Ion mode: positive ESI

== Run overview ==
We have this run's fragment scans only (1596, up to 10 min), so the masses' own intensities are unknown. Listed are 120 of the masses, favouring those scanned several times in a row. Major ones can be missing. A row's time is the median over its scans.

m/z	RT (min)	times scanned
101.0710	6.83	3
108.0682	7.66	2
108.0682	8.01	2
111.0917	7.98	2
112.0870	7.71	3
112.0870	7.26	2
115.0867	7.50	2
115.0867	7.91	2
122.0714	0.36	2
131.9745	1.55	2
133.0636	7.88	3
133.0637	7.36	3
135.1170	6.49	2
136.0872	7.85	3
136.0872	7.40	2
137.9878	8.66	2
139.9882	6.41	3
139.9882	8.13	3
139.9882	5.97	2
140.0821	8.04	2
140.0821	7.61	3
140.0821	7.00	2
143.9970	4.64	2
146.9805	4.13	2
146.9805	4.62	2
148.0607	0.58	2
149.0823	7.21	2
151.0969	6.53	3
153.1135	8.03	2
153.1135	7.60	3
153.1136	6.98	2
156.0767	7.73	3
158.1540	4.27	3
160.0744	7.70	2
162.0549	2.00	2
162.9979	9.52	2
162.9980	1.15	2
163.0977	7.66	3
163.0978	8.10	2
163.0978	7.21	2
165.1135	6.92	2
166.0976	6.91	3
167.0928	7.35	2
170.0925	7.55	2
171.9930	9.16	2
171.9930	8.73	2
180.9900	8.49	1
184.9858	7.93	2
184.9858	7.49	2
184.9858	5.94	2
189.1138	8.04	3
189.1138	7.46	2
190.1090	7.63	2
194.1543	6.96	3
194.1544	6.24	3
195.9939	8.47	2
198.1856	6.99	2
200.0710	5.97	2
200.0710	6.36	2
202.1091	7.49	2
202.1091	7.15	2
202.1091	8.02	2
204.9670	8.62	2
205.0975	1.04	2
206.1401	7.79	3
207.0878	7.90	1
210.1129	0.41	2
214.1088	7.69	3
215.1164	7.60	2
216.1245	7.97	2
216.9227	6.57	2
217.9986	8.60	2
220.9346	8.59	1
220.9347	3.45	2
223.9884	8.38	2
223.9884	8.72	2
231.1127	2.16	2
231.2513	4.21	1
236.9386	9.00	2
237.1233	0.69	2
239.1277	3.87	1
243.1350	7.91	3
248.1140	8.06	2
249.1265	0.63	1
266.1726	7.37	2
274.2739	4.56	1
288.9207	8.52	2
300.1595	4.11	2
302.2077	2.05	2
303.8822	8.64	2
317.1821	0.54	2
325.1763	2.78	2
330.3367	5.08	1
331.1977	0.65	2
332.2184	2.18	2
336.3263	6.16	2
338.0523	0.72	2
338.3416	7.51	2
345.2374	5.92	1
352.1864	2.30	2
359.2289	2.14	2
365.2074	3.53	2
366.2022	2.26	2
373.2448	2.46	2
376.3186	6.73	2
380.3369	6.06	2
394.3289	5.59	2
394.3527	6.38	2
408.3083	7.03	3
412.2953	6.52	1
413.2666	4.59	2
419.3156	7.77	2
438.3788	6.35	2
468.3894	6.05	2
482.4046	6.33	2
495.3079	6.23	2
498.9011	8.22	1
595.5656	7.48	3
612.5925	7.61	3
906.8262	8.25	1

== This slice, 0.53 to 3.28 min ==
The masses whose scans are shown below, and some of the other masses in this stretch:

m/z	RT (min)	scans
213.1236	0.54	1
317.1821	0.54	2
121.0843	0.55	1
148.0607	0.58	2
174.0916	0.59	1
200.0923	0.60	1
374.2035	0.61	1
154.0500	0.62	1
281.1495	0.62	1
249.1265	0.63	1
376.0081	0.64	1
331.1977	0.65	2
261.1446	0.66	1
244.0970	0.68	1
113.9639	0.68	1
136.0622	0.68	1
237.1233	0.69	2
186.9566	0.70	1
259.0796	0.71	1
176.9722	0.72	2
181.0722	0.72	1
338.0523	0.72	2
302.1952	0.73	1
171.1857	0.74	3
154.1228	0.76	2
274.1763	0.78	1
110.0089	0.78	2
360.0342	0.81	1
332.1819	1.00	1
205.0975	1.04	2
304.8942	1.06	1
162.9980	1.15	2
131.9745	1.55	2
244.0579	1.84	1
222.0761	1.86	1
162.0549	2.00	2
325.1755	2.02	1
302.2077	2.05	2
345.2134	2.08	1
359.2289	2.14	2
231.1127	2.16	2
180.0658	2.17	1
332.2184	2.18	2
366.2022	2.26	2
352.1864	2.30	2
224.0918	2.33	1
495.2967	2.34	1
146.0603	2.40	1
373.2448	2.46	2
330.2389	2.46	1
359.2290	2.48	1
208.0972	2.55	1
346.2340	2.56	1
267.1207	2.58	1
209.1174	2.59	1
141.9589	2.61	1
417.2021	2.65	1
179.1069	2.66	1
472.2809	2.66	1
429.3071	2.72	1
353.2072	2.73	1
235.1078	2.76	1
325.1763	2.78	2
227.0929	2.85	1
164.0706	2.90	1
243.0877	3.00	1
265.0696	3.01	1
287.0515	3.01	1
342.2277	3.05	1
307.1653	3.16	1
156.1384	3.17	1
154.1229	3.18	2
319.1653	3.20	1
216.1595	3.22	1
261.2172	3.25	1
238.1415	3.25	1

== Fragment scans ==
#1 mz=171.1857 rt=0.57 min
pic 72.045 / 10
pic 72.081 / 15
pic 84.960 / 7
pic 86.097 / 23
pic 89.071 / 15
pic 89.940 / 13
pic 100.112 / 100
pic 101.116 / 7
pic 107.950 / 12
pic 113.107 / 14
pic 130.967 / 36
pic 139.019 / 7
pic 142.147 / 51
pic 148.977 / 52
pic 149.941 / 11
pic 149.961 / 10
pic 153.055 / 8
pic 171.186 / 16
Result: Ion C10H23N2+, likely [M+H]+ of C10H22N2; structure open. Estimated probability 0.78.
Annotated peaks:
  72.081 C4H10N+ (C6H13N lost)
  86.097 C5H12N+ (C5H11N lost)
  100.112 C6H14N+ (C4H9N lost)
  113.107 C6H13N2+ (C4H10 lost)
  171.186 C10H23N2+ precursor

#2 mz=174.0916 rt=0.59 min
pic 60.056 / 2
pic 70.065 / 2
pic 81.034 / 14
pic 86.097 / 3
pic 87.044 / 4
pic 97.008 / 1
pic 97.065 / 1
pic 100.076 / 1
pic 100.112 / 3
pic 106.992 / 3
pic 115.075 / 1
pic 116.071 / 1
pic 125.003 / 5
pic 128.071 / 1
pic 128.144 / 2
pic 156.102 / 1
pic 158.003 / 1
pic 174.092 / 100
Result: The ion is C11H12NO+. A better scan would help confirm this.

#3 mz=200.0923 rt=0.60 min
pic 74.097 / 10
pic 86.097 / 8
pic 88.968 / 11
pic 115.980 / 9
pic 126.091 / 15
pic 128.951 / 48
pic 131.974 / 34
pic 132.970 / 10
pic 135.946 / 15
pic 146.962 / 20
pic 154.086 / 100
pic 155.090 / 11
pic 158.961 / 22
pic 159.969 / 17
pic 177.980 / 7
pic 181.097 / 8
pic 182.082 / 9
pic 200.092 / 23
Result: Tentative composition C9H14NO4+. A better scan would help confirm this. Some main peaks are unassigned, so the spectrum may be mixed.

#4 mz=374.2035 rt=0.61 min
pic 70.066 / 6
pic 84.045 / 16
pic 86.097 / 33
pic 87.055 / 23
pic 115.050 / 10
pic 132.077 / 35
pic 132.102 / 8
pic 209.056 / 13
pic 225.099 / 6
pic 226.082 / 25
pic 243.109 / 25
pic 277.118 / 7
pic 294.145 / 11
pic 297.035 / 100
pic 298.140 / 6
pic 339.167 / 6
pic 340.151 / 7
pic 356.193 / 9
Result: The ion is C15H28N5O6+. Estimated probability 1.00.
Annotated peaks:
  70.066 C4H8N+
  84.045 C4H6NO+
  86.097 C5H12N+
  87.055 C3H7N2O+
  115.050 C4H7N2O2+
  132.077 C4H10N3O2+
  132.102 C6H14NO2+
  225.099 C9H13N4O3+
  226.082 C9H12N3O4+
  243.109 C9H15N4O4+
  277.118 C14H17N2O4+
  294.145 C14H20N3O4+
  298.140 C13H20N3O5+ (C2H8N2O lost)
  339.167 C15H23N4O5+ (H2O + NH3 lost)
  356.193 C15H26N5O5+ (H2O lost)

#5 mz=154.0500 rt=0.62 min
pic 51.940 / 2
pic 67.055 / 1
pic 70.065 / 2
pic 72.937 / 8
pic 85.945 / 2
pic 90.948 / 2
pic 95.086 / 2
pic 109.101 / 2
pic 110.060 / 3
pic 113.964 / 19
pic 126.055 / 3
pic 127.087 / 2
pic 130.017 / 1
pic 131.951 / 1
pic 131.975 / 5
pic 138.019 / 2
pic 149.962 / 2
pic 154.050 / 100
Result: Tentative composition C7H8NO3+.

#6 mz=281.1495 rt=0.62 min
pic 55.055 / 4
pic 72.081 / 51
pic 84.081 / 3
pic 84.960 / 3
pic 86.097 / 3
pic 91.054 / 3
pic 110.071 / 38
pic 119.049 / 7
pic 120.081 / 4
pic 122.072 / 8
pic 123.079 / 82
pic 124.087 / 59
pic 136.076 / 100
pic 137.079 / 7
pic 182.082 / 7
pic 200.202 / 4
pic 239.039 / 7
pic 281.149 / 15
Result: Tentative composition C14H21N2O4+. A better scan would help confirm this.

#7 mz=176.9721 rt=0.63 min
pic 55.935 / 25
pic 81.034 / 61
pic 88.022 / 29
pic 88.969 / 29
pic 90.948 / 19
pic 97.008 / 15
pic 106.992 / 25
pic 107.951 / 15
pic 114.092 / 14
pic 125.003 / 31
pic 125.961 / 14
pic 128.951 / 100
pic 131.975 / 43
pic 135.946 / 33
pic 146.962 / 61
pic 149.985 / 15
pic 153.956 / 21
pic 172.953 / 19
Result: Reads as inorganic or metal-containing ion. Estimated probability 0.80.

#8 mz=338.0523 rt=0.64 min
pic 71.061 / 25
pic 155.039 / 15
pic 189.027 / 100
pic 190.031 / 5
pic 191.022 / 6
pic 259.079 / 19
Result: [M+H]+ of C8H15N7O2S3: famotidine, NC(N)=Nc1nc(CSCCC(N)=NS(N)(=O)=O)cs1. Estimated probability 0.95. Likely class: Azoles.
Possible structures for C8H15N7O2S3 [M+H]+ (probability):
  famotidine, NC(N)=Nc1nc(CSCCC(N)=NS(N)(=O)=O)cs1, p=0.95
  not listed, p=0.05
Annotated peaks:
  71.061 C3H7N2+
  155.039 C5H7N4S+ from *Cc1csc(N=C(N)N)n1
  189.027 C5H9N4S2+ from *SCc1csc(N=C(N)N)n1
  259.079 C8H15N6S2+ from *N=C(N)CCSCc1csc(N=C(N)N)n1

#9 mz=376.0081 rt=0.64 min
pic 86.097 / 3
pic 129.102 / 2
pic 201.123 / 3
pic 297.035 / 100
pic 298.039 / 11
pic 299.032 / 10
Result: Appears at about the same time as scan 8, and the two masses fit one molecule, C8H15N7O2S3, as [M+H]+ there and [M+K]+ here. [M+K]+ of C8H15N7O2S3, probably famotidine, NC(N)=Nc1nc(CSCCC(N)=NS(N)(=O)=O)cs1. Estimated probability 0.88. Likely class: Azoles. This ion alone may not settle the call.
Annotated peaks:
  297.035 C8H14KN6S2+ (HNO2S lost)

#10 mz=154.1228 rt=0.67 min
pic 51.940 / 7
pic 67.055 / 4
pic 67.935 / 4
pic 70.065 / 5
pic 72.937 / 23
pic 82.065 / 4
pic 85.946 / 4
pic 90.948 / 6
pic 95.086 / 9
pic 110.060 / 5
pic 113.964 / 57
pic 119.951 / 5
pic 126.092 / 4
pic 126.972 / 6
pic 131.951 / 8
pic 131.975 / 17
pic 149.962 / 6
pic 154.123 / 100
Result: Reads as inorganic or metal-containing ion. Estimated probability 0.80.

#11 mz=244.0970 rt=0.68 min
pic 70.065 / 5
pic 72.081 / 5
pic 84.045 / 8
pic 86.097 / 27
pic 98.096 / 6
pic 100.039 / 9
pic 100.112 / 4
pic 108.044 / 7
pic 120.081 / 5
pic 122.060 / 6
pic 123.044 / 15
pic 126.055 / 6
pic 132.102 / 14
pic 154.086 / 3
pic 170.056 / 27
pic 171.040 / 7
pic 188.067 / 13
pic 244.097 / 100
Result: The ion is C14H14NO3+. A better scan would help confirm this.

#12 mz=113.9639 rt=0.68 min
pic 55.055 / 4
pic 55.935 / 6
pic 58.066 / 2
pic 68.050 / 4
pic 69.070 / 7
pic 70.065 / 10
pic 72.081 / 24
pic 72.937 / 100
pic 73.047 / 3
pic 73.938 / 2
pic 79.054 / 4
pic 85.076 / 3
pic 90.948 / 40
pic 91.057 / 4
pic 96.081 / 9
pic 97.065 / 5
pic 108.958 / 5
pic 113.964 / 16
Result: Probably not a sample metabolite as such: iron adduct ion, FeC2H4NO+. Estimated probability 0.97.

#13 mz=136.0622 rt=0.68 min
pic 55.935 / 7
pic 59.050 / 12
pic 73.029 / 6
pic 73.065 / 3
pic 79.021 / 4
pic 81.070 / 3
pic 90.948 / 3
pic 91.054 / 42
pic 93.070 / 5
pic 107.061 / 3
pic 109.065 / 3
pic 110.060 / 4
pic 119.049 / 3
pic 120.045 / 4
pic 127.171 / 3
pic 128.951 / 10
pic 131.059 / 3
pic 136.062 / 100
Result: Tentative composition C5H6N5+.

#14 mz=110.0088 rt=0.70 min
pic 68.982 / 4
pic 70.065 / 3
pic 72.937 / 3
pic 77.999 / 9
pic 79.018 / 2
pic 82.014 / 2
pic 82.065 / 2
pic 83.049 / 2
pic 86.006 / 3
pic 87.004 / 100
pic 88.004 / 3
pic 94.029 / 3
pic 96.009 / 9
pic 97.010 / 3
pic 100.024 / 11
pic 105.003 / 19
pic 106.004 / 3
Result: Probably not a sample metabolite as such: magnesium adduct ion, MgC3H4NO2+. Estimated probability 0.94.

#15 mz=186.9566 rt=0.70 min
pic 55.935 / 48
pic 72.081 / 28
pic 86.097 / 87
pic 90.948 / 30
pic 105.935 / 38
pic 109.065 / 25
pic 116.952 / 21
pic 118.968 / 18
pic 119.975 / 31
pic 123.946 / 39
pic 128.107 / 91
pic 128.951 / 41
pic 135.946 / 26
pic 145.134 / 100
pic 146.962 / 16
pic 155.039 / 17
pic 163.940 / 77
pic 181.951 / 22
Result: Reads as inorganic or metal-containing ion. Estimated probability 0.80.

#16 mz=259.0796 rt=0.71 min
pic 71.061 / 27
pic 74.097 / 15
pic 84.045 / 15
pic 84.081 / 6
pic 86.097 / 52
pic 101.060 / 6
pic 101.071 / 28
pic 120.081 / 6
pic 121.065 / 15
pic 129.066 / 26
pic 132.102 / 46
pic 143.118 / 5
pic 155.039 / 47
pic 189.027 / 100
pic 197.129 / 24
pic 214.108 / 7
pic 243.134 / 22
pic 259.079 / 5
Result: [M+H]+ of C8H14N6S2, probably N=C(N)CCSCc1csc(N=C(N)N)n1. Estimated probability 0.71. Likely class: Azoles.
Possible structures for C8H14N6S2 [M+H]+ (probability):
  N=C(N)CCSCc1csc(N=C(N)N)n1, p=0.71
  not listed, p=0.29
Annotated peaks:
  71.061 C3H7N2+
  74.097 C4H12N+
  84.081 C5H10N+
  86.097 C5H12N+
  155.039 C5H7N4S+ from *Cc1csc(N=C(N)N)n1
  189.027 C5H9N4S2+ from *SCc1csc(N=C(N)N)n1
  259.079 C8H15N6S2+ precursor

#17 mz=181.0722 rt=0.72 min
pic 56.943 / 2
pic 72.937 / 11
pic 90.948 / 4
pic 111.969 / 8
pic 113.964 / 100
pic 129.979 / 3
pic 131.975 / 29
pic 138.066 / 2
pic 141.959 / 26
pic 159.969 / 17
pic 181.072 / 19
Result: The ion is C7H9N4O2+. A better scan would help confirm this. Some main peaks are unassigned, so the spectrum may be mixed.

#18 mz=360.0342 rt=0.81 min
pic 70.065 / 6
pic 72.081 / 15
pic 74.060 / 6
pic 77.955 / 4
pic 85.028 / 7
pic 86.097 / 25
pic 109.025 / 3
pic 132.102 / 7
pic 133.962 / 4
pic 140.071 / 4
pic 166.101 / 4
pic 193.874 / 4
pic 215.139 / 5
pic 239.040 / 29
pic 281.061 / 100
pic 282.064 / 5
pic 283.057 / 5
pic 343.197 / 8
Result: [M+Na]+ of C8H15N7O2S3, probably famotidine, NC(N)=Nc1nc(CSCCC(N)=NS(N)(=O)=O)cs1. Estimated probability 0.76. Likely class: Azoles.
Possible structures for C8H15N7O2S3 [M+Na]+ (probability):
  famotidine, NC(N)=Nc1nc(CSCCC(N)=NS(N)(=O)=O)cs1, p=0.76
  not listed, p=0.24
Annotated peaks:
  70.065 C4H8N+
  72.081 C4H10N+
  74.060 C3H8NO+
  239.040 C7H12N4NaS2+
  281.061 C8H14N6NaS2+ (HNO2S lost)

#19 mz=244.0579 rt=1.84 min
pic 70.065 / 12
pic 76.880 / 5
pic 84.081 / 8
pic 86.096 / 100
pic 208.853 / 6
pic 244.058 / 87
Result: Tentative composition C11H11NNaO4+. This ion alone may not settle the call.

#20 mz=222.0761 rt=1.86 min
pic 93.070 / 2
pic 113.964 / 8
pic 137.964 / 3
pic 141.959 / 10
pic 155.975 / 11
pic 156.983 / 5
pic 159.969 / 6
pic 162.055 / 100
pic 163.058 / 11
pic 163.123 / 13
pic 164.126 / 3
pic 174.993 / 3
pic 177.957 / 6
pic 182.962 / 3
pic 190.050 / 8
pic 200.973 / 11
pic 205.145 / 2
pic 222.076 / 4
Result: Ion C11H12NO4+, likely [M+H]+ of C11H11NO4; structure open. Estimated probability 0.74.
Annotated peaks:
  162.055 C9H8NO2+ (C2H4O2 lost)
  190.050 C10H8NO3+ (CH4O lost)
  222.076 C11H12NO4+ precursor

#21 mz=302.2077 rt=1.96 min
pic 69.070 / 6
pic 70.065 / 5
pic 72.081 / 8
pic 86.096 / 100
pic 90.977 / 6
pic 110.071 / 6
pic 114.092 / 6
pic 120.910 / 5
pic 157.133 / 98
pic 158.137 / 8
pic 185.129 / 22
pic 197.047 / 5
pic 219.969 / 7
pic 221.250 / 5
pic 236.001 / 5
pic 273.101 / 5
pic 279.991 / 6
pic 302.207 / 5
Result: Tentatively Ala-Ile-Val, CCC(C)C(NC(=O)C(C)N)C(=O)NC(C(=O)O)C(C)C or a related isomer (C14H27N3O4, [M+H]+). Estimated probability 0.56.
Annotated peaks:
  69.070 C5H9+
  70.065 C4H8N+
  72.081 C4H10N+
  86.096 C5H12N+
  110.071 C5H8N3+
  114.092 C6H12NO+
  157.133 C8H17N2O+
  185.129 C9H17N2O2+
  302.207 C14H28N3O4+ precursor

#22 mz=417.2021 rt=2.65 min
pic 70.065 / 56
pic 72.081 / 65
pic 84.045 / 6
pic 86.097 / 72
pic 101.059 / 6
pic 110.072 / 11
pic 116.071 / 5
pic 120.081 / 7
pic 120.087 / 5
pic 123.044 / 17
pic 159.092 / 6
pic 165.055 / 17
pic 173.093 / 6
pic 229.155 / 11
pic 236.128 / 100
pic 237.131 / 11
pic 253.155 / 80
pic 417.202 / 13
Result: Ion C22H29N2O6+, likely [M+H]+ of C22H28N2O6; structure open. Estimated probability 0.89.
Possible structures for C22H28N2O6 [M+H]+ (probability):
  O=C(CCc1ccc(O)c(O)c1)NCCCCNC(=O)CCc1ccc(O)c(O)c1 (in silico), p=0.15
  O=C(CCc1ccc(O)cc1O)NCCCCNC(=O)CCc1ccc(O)cc1O, p=0.05
  not listed, p=0.80
Annotated peaks:
  70.065 C4H8N+
  72.081 C4H10N+
  84.045 C4H6NO+
  86.097 C5H12N+
  101.059 C5H9O2+
  116.071 C5H10NO2+
  120.081 C8H10N+
  123.044 C7H7O2+
  159.092 C10H11N2+
  165.055 C9H9O3+
  173.093 C7H13N2O3+
  229.155 C11H21N2O3+
  236.128 C13H18NO3+
  253.155 C13H21N2O3+
  417.202 C22H29N2O6+ precursor

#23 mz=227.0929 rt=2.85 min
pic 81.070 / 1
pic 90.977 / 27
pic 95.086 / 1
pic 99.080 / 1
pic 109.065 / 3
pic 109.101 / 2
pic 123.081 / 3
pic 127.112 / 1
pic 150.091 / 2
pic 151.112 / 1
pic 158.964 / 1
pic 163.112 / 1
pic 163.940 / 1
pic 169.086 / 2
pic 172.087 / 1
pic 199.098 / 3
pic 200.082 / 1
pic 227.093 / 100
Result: Tentative composition C12H11N4O+. This spectrum alone may not be enough to confirm it.

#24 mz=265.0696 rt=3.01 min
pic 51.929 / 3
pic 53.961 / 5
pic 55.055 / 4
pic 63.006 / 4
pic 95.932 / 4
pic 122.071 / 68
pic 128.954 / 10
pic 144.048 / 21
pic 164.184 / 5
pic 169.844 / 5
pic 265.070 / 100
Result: [M+Na]+ of C12H10N4O2, probably lumichrome, Cc1cc2nc3[nH]c(=O)[nH]c(=O)c3nc2cc1C. This ion alone may not settle the call. Estimated probability 0.88.
Annotated peaks:
  55.055 C4H7+
  122.071 C6H8N3+
  265.070 C12H10N4NaO2+ precursor

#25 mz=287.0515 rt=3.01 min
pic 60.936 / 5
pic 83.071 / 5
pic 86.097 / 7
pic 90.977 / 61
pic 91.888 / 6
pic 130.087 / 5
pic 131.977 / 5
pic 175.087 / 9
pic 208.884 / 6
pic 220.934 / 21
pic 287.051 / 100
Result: Elutes with scan 24, and together they fit one molecule, C12H10N4O2, as [M+Na]+ there and [M+2Na-H]+ here. Without that clue: Reads as inorganic or metal-containing ion. Estimated probability 0.65.

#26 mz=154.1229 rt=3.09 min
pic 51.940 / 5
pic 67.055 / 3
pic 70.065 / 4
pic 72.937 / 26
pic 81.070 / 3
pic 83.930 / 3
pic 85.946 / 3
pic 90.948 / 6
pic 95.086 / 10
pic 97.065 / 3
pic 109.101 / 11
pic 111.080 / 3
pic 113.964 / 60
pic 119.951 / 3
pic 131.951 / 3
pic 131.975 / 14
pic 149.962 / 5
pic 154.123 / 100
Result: Tentative composition C9H16NO+.

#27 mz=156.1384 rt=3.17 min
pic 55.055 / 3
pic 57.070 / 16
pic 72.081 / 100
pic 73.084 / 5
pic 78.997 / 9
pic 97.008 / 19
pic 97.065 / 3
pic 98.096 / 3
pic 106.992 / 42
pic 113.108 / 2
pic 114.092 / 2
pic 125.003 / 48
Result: Ion C9H18NO+, likely [M+H]+ of C9H17NO; structure open. Estimated probability 0.80.
Annotated peaks:
  57.070 C4H9+ (C5H9NO lost)
  72.081 C4H10N+ (C5H8O lost)

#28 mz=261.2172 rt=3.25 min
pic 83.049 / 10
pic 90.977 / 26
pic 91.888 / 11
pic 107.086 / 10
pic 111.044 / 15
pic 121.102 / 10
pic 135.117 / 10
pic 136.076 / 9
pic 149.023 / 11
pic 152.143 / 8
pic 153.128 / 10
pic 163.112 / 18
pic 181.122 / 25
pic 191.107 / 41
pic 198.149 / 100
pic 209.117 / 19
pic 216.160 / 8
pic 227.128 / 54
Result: Fragments with one fitting formula: 153.128 C10H17O+, 83.049 C5H7O+.

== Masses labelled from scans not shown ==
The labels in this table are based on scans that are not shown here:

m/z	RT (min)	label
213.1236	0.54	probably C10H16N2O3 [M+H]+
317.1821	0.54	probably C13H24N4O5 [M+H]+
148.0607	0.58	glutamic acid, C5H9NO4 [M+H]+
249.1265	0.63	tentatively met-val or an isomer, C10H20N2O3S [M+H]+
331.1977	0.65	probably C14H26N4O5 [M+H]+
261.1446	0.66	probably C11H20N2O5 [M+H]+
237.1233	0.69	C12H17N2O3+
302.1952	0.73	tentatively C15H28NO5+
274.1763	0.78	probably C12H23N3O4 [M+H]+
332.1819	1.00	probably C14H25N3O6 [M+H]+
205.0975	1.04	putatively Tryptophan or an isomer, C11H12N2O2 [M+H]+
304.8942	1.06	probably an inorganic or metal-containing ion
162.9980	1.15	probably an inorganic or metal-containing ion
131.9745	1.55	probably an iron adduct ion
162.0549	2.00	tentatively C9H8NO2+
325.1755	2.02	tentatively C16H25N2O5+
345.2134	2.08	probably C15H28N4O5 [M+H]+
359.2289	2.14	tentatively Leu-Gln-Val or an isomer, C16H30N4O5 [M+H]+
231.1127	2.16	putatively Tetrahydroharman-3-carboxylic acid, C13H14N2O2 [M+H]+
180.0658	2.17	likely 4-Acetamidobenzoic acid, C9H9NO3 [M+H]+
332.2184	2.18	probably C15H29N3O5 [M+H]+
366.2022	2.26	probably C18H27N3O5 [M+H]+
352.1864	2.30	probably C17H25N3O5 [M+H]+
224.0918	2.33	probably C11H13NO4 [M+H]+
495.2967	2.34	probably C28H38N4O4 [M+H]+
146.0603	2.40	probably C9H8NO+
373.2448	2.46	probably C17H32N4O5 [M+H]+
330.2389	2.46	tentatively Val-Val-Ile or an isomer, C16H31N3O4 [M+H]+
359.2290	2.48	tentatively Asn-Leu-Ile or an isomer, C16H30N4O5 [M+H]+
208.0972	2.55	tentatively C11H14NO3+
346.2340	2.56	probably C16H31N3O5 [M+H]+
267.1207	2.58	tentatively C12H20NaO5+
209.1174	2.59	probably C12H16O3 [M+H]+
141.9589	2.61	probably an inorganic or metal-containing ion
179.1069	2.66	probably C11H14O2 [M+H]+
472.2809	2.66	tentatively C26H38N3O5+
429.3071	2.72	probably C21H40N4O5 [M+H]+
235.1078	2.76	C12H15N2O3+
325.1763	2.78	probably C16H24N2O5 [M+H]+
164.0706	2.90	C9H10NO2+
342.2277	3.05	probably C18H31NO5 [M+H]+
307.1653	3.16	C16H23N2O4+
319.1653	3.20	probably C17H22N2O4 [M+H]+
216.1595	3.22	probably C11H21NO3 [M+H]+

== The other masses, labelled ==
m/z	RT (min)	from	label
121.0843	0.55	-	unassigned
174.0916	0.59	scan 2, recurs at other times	probably C11H12NO+ (perhaps background, or a peak's tail)
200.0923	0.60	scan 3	tentatively C9H14NO4+ (the spectrum may be mixed)
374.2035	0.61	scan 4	C15H28N5O6+
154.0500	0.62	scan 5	tentatively C7H8NO3+
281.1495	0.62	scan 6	tentatively C14H21N2O4+
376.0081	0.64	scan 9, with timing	probably [M+K]+ of the molecule that gives 338.0523 (famotidine)
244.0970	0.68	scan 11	probably C14H14NO3+
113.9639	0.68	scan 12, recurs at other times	probably an iron adduct ion (perhaps background, or a peak's tail)
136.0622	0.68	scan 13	tentatively C5H6N5+
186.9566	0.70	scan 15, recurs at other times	probably an inorganic or metal-containing ion (perhaps background, or a peak's tail)
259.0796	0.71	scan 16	likely N=C(N)CCSCc1csc(N=C(N)N)n1, C8H14N6S2 [M+H]+
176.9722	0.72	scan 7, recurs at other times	probably an inorganic or metal-containing ion (perhaps background, or a peak's tail)
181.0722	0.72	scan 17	probably C7H9N4O2+ (the spectrum may be mixed)
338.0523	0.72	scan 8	famotidine, C8H15N7O2S3 [M+H]+
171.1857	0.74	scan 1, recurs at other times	probably C10H22N2 [M+H]+ (perhaps background, or a peak's tail)
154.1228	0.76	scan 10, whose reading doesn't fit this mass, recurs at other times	unassigned (perhaps background, or a peak's tail)
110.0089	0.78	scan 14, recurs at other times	probably a magnesium adduct ion (perhaps background, or a peak's tail)
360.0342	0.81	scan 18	likely famotidine, C8H15N7O2S3 [M+Na]+
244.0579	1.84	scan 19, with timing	probably [M+Na]+ of the molecule that gives 222.0761 (C11H11NO4)
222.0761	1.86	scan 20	probably C11H11NO4 [M+H]+
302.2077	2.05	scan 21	tentatively Ala-Ile-Val or an isomer, C14H27N3O4 [M+H]+
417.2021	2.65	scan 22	probably C22H28N2O6 [M+H]+
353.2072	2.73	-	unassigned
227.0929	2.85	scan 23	tentatively C12H11N4O+
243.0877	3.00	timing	probably [M+H]+ of the molecule that gives 265.0696 (likely lumichrome)
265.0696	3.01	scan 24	likely lumichrome, C12H10N4O2 [M+Na]+
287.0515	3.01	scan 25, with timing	probably [M+2Na-H]+ of the molecule that gives 265.0696 (likely lumichrome)
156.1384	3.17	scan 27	probably C9H17NO [M+H]+
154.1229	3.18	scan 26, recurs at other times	tentatively C9H16NO+ (perhaps background, or a peak's tail)
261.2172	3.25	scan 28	unassigned
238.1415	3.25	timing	probably [M+Na]+ of the molecule that gives 216.1595 (C11H21NO3)

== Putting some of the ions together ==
- At 0.72 min, 2 masses probably come from one molecule, famotidine (C8H15N7O2S3): 338.0523 [M+H]+ and 376.0081 [M+K]+.
- At 1.86 min, 2 masses probably come from one molecule, C11H11NO4: 222.0761 [M+H]+ and 244.0579 [M+Na]+.
- At 3.01 min, 3 masses probably come from one molecule, likely lumichrome (C12H10N4O2): 265.0696 [M+Na]+, 243.0877 [M+H]+ and 287.0515 [M+2Na-H]+.
- At 3.22 min, 2 masses probably come from one molecule, C11H21NO3: 216.1595 [M+H]+ and 238.1415 [M+Na]+.